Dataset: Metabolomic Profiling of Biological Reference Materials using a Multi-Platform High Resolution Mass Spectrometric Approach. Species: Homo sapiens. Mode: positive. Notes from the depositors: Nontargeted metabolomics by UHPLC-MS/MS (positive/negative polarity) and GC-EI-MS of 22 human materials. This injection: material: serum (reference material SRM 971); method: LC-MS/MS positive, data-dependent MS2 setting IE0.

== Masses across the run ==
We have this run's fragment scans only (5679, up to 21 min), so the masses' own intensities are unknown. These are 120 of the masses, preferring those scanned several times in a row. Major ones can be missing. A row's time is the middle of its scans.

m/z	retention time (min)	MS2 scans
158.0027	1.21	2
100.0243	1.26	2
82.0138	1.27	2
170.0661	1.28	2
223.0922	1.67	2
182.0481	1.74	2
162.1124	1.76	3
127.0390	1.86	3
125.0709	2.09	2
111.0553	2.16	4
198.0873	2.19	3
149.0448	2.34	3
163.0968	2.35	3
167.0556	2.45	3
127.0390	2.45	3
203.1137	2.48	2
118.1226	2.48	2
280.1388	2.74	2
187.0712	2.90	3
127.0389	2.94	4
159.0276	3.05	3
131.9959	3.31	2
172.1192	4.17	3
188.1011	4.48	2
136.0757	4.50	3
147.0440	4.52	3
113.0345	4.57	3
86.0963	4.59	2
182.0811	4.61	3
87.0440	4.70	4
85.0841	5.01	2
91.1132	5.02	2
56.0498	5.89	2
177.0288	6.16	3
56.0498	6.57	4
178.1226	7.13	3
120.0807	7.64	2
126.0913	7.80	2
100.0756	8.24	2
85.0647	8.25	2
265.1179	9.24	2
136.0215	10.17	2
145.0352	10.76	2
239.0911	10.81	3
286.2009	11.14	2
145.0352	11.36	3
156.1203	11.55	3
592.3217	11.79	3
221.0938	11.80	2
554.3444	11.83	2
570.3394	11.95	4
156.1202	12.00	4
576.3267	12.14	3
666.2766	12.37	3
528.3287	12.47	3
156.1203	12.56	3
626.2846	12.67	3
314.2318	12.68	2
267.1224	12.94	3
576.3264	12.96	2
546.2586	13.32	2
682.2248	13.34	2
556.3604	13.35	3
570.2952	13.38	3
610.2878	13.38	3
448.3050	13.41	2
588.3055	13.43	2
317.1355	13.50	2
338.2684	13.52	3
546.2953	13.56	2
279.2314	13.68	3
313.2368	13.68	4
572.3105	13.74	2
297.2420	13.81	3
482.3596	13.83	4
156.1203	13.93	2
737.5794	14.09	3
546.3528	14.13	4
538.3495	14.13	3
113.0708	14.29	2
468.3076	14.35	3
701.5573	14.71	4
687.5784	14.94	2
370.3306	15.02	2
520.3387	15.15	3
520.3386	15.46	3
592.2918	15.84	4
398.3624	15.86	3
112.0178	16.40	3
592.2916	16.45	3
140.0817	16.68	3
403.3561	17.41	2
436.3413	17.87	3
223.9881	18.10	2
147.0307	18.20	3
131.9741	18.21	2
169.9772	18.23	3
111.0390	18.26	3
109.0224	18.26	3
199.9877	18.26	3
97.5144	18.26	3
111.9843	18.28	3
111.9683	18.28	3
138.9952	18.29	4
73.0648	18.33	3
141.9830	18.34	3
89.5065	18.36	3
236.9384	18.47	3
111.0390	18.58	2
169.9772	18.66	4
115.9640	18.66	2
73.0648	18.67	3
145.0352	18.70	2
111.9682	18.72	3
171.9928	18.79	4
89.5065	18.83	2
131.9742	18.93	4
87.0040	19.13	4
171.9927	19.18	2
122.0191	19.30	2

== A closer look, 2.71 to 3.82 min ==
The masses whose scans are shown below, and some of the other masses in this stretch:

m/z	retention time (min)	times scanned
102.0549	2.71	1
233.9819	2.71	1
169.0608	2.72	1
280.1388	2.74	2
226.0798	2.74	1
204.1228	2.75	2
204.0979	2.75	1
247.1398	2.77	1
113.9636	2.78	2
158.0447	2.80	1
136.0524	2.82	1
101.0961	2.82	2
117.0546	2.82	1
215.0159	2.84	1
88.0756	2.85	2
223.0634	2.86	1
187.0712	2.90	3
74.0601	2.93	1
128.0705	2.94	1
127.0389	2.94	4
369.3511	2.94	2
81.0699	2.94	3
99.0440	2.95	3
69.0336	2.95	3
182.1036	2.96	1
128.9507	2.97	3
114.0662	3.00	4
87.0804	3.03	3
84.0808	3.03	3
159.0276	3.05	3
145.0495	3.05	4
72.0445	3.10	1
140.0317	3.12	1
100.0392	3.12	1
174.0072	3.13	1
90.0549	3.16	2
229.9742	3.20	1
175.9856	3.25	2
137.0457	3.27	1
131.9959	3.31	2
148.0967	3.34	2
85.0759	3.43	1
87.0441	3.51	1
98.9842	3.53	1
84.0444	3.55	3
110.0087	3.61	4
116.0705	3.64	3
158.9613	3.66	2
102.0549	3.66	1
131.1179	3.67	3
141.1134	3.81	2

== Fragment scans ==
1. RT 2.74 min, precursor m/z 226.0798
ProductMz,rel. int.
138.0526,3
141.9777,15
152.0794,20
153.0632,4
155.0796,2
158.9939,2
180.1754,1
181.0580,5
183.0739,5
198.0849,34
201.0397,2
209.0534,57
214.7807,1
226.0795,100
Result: Likely 5-(carbamoylamino)-2-formamidopentanoic acid, NC(=O)NCCCC(NC=O)C(=O)O (C7H13N3O4, [M+Na]+). Estimated probability 0.72. Class: Carboxylic acids and derivatives.
Chance of each structure for C7H13N3O4 [M+Na]+:
5-(carbamoylamino)-2-formamidopentanoic acid, NC(=O)NCCCC(NC=O)C(=O)O (0.72)
not listed (0.28)
Assigned peaks:
138.0526 = C5H9NNaO2+
152.0794 = C5H11N3NaO+
153.0632 = C5H10N2NaO2+
181.0580 = C6H10N2NaO3+
183.0739 = C6H12N2NaO3+
198.0849 = C6H13N3NaO3+
209.0534 = C7H10N2NaO4+
226.0795 = C7H13N3NaO4+ precursor

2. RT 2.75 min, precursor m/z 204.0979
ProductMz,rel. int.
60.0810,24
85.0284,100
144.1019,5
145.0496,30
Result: Appears at about the same time as scan 1, and together they fit one molecule, C7H13N3O4, as [M+Na]+ there and [M+H]+ here. [M+H]+ of C7H13N3O4; best candidate, uncertain: 5-(carbamoylamino)-2-formamidopentanoic acid, NC(=O)NCCCC(NC=O)C(=O)O. Estimated probability 0.67. Class: Carboxylic acids and derivatives. Another ion of the same compound would help confirm this.
Assigned peaks:
60.0810 = C3H10N+
85.0284 = C4H5O2+
145.0496 = C6H9O4+

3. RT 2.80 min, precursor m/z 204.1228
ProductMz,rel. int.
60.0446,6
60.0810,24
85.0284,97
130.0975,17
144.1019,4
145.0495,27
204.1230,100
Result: Ion formula C9H18NO4+; adduct and structure open. Estimated probability 1.00.
Assigned peaks:
60.0446 = C2H6NO+
60.0810 = C3H10N+
85.0284 = C4H5O2+
145.0495 = C6H9O4+
204.1230 = C9H18NO4+ precursor

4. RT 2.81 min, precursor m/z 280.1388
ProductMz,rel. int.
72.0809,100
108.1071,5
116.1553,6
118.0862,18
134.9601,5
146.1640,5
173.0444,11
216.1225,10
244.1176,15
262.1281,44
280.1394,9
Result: Ion C11H22NO7+, likely [M+H]+ of C11H21NO7; structure open. Estimated probability 0.98.
Chance of each structure for C11H21NO7 [M+H]+:
CC(C)C(N)C(=O)OCC(O)C(O)C(O)C(O)C=O (0.25)
CC(C)C(N)C(=O)OCC1OC(O)C(O)C(O)C1O (0.14)
CC(C)C(N)C(=O)OC(C=O)C(O)C(O)C(O)CO (0.05)
CC(C)C(N)C(=O)OC1C(O)C(O)OC(CO)C1O (0.04)
CC(C)C(N)C(=O)OC1C(O)OC(CO)C(O)C1O (0.04)
not listed (0.48)
Assigned peaks:
72.0809 = C4H10N+
118.0862 = C5H12NO2+
216.1225 = C10H18NO4+
244.1176 = C11H18NO5+
262.1281 = C11H20NO6+
280.1394 = C11H22NO7+ precursor

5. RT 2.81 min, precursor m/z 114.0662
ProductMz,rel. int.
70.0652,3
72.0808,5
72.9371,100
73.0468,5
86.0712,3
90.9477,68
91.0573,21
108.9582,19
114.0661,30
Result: Ion formula C4H8N3O+; adduct and structure open. This scan alone may not settle the call. Much of the strong signal is not assigned to this ion.

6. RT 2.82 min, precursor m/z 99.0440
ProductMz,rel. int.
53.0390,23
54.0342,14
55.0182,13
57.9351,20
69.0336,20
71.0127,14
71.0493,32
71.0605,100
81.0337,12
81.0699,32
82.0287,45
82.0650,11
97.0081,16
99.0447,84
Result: Ion formula C5H7O2+; adduct and structure open.

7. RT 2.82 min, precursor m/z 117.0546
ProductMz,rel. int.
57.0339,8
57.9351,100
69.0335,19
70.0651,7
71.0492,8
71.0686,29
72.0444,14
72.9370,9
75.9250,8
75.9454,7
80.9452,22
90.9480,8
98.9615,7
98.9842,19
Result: Ion C5H9O3+, likely [M+H]+ of C5H8O3; structure open.

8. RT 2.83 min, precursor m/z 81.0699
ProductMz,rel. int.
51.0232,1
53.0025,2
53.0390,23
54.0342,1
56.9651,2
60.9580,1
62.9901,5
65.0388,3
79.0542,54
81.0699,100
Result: Ion formula C6H9+; adduct and structure open.

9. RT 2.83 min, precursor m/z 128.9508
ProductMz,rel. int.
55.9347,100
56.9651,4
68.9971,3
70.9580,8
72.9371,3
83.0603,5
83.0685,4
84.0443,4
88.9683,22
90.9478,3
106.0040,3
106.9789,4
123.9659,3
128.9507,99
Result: Reads as inorganic or metal-containing ion. Estimated probability 0.80.

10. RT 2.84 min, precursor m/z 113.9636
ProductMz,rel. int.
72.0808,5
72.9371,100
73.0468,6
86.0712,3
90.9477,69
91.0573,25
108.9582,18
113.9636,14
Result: Reads as iron adduct ion (FeC2H4NO+). Estimated probability 0.97.

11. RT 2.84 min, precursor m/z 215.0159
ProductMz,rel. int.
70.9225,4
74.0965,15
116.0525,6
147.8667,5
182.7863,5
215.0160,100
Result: Best ion formula, uncertain: C6H8NaO7+. Another ion of the same compound would help confirm this.

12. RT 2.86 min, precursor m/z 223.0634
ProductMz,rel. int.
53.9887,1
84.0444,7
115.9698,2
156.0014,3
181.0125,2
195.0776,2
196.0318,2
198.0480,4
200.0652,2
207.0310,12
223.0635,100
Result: Reads as metal adduct ion. Estimated probability 0.96.

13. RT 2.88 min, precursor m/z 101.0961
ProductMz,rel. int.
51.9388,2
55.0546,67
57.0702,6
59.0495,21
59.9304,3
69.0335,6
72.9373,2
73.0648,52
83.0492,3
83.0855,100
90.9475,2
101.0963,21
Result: Ion C6H13O+, likely [M+H]+ of C6H12O; structure open. Estimated probability 0.79.
Assigned peaks:
55.0546 = C4H7+
57.0702 = C4H9+
59.0495 = C3H7O+
73.0648 = C4H9O+
83.0855 = C6H11+
101.0963 = C6H13O+ precursor

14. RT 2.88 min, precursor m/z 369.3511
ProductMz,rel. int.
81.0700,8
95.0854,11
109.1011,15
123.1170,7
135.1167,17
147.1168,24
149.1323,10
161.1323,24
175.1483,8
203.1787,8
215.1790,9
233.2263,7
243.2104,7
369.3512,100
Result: Ion formula C27H45+; adduct and structure open. Estimated probability 1.00. Class: Steroids and steroid derivatives.
Assigned peaks:
81.0700 = C6H9+
95.0854 = C7H11+
109.1011 = C8H13+
123.1170 = C9H15+
135.1167 = C10H15+
147.1168 = C11H15+
149.1323 = C11H17+
161.1323 = C12H17+
175.1483 = C13H19+
203.1787 = C15H23+
215.1790 = C16H23+
233.2263 = C17H29+
243.2104 = C18H27+
369.3512 = C27H45+ precursor

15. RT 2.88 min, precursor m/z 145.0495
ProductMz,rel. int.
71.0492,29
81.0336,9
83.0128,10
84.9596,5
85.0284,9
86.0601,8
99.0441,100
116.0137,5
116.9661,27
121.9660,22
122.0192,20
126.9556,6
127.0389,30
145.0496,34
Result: Ion formula C6H9O4+; adduct and structure open. Estimated probability 1.00.
Assigned peaks:
71.0492 = C4H7O+
81.0336 = C5H5O+
83.0128 = C4H3O2+
85.0284 = C4H5O2+
99.0441 = C5H7O2+
127.0389 = C6H7O3+
145.0496 = C6H9O4+ precursor

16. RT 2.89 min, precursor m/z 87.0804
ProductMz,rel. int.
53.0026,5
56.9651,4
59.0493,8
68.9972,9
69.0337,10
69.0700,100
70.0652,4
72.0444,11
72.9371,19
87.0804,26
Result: Ion C5H11O+, likely [M+H]+ of C5H10O; structure open. Estimated probability 0.99. Class: Organooxygen compounds.
Chance of each structure for C5H10O [M+H]+:
Cyclopentanol, OC1CCCC1 (0.19)
2-methyl-3-buten-2-ol, C=CC(C)(C)O (0.05)
not listed (0.76)
Assigned peaks:
59.0493 = C3H7O+
69.0700 = C5H9+
87.0804 = C5H11O+ precursor

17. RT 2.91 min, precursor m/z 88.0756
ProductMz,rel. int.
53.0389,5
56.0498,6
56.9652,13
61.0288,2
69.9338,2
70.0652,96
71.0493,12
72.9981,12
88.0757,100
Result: Ion C4H10NO+, likely [M+H]+ of C4H9NO; structure open. Estimated probability 0.96.
Chance of each structure for C4H9NO [M+H]+:
3-iminobutan-2-ol, CC(=N)C(C)O (0.10)
4-iminobutan-2-ol, CC(O)CC=N (0.08)
4-iminobutan-1-ol, N=CCCCO (0.05)
not listed (0.77)
Assigned peaks:
53.0389 = C4H5+
56.0498 = C3H6N+
70.0652 = C4H8N+
71.0493 = C4H7O+
88.0757 = C4H10NO+ precursor

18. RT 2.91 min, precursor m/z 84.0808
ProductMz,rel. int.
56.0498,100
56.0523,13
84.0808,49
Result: Ion formula C5H10N+; adduct and structure open. Estimated probability 1.00.
Chance of each structure for C5H9N [M+H]+:
Pentanenitrile, CCCCC#N (0.14)
2-Methylbutyronitrile, CCC(C)C#N (0.05)
not listed (0.81)
Assigned peaks:
56.0498 = C3H6N+
84.0808 = C5H10N+ precursor

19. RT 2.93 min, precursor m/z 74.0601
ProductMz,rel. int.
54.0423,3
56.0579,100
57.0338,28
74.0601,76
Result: Ion formula C3H8NO+; adduct and structure open.

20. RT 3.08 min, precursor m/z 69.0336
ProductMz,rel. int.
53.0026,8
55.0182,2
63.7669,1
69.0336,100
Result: Best ion formula, uncertain: C4H5O+. Estimated probability 0.81.
Chance of each structure:
Crotonic acid, CC=CC(=O)O as [M+H-H2O]+ (0.12)
Methacrylic acid, C=C(C)C(=O)O as [M+H-H2O]+ (0.07)
Cyclopropane carboxylic acid, O=C(O)C1CC1 as [M+H-H2O]+ (0.03)
cyclobutadienol, OC1=CC=C1 as [M+H]+ (0.03)
not listed (0.75)
Assigned peaks:
53.0026 = C3HO+
55.0182 = C3H3O+
69.0336 = C4H5O+ precursor

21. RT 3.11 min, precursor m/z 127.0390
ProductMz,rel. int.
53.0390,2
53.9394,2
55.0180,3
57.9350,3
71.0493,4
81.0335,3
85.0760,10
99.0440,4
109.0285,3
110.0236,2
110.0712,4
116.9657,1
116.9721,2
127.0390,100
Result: Ion formula C6H7O3+; adduct and structure open.

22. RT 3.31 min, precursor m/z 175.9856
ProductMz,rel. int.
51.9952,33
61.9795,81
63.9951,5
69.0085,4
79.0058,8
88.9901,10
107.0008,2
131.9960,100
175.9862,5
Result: Ion C4H3ClN3O3+, likely [M+H]+ of C4H2ClN3O3; structure open. Estimated probability 0.75.
Assigned peaks:
61.9795 = CHClN+
63.9951 = CH3ClN+
69.0085 = C2HN2O+
88.9901 = C2H2ClN2+
131.9960 = C3H3ClN3O+
175.9862 = C4H3ClN3O3+ precursor

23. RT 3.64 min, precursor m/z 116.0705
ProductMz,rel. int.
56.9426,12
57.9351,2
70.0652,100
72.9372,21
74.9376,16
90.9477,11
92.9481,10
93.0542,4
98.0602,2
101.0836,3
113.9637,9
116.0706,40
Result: Likely Proline, O=C(O)C1CCCN1 (C5H9NO2, [M+H]+). Estimated probability 0.82. Class: Carboxylic acids and derivatives.
Chance of each structure for C5H9NO2 [M+H]+:
Proline, O=C(O)C1CCCN1 (0.82)
not listed (0.18)
Assigned peaks:
70.0652 = C4H8N+ pyrrolinium (proline/pyrrolidine immonium)
116.0706 = C5H10NO2+ precursor

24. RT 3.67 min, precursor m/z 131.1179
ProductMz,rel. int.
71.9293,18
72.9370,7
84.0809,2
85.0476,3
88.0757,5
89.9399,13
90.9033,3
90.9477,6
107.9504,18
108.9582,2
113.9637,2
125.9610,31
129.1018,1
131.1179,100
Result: Ion formula C6H15N2O+; adduct and structure open.

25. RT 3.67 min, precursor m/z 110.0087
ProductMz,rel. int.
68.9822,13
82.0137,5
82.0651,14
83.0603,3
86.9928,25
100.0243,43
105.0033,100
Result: Reads as magnesium adduct ion (MgC3H4NO2+). Estimated probability 0.96.

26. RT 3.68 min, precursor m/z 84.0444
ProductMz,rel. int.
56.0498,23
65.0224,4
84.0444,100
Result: Ion C4H6NO+, likely [M+H]+ of C4H5NO; structure open. This scan alone may not settle the call. Estimated probability 0.80.
Assigned peaks:
56.0498 = C3H6N+
84.0444 = C4H6NO+ precursor

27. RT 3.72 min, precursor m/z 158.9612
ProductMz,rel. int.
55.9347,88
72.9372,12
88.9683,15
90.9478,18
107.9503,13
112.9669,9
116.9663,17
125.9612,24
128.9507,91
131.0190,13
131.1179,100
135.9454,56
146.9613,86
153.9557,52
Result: Reads as inorganic or metal-containing ion. Estimated probability 0.80.

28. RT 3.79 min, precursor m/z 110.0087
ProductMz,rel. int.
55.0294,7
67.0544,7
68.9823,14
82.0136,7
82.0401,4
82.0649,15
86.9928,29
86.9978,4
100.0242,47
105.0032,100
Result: Reads as magnesium adduct ion (MgC3H4NO2+). Estimated probability 0.96.

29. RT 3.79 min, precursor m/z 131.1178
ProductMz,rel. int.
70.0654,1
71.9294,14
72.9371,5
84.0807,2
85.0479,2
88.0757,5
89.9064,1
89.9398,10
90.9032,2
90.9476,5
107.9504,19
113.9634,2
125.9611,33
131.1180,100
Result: Ion formula C6H15N2O+; adduct and structure open.

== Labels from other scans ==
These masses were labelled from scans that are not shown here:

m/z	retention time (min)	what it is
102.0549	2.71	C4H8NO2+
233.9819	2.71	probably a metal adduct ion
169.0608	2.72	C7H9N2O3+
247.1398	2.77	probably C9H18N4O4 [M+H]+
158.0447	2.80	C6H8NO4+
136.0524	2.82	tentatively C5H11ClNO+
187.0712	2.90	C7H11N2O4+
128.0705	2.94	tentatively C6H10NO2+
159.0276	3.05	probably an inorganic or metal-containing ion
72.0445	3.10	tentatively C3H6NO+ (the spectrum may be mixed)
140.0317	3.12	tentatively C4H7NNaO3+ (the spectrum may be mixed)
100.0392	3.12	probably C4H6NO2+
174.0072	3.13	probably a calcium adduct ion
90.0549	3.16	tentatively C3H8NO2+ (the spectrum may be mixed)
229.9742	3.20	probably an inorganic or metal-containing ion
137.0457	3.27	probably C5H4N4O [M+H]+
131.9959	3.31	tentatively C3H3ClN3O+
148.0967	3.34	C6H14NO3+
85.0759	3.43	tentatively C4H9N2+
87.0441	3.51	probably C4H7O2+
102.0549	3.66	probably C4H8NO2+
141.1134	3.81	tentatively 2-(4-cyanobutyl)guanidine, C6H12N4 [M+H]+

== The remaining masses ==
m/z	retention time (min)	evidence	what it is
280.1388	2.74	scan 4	probably C11H21NO7 [M+H]+
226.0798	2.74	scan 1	likely 5-(carbamoylamino)-2-formamidopentanoic acid, C7H13N3O4 [M+Na]+
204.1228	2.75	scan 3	C9H18NO4+
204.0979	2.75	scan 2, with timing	probably [M+H]+ of the molecule that gives 226.0798 (likely 5-(carbamoylamino)-2-formamidopentanoic acid)
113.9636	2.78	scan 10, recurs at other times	probably an iron adduct ion (perhaps background, or a peak's tail)
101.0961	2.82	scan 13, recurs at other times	probably C6H12O [M+H]+ (perhaps background, or a peak's tail)
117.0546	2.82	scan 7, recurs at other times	probably C5H8O3 [M+H]+ (perhaps background, or a peak's tail)
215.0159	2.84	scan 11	tentatively C6H8NaO7+
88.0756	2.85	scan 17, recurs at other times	probably C4H9NO [M+H]+ (perhaps background, or a peak's tail)
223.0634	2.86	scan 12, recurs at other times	probably a metal adduct ion (perhaps background, or a peak's tail)
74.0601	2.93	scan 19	probably C3H8NO+
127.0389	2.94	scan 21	probably C6H7O3+
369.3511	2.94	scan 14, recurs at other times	C27H45+ (perhaps background, or a peak's tail)
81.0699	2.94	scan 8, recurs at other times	probably C6H9+ (perhaps background, or a peak's tail)
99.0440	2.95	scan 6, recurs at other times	probably C5H7O2+ (perhaps background, or a peak's tail)
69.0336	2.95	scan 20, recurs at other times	tentatively C4H5O+ (perhaps background, or a peak's tail)
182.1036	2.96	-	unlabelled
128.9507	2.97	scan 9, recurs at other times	probably an inorganic or metal-containing ion (perhaps background, or a peak's tail)
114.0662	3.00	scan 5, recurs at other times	probably C4H8N3O+ (the spectrum may be mixed) (perhaps background, or a peak's tail)
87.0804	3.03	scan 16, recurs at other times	probably C5H10O [M+H]+ (perhaps background, or a peak's tail)
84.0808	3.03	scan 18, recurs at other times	C5H10N+ (perhaps background, or a peak's tail)
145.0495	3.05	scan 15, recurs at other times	C6H9O4+ (perhaps background, or a peak's tail)
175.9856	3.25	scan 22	probably C4H2ClN3O3 [M+H]+
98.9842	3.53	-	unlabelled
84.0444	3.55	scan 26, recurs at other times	probably C4H5NO [M+H]+ (perhaps background, or a peak's tail)
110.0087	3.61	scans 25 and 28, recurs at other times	probably a magnesium adduct ion (perhaps background, or a peak's tail)
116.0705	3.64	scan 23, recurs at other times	likely Proline, C5H9NO2 [M+H]+ (perhaps background, or a peak's tail)
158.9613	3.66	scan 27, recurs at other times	probably an inorganic or metal-containing ion (perhaps background, or a peak's tail)
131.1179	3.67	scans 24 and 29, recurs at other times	probably C6H15N2O+ (perhaps background, or a peak's tail)

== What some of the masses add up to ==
- At 2.74 min, 2 masses probably come from one molecule, likely 5-(carbamoylamino)-2-formamidopentanoic acid (C7H13N3O4): 226.0798 [M+Na]+ and 204.0979 [M+H]+.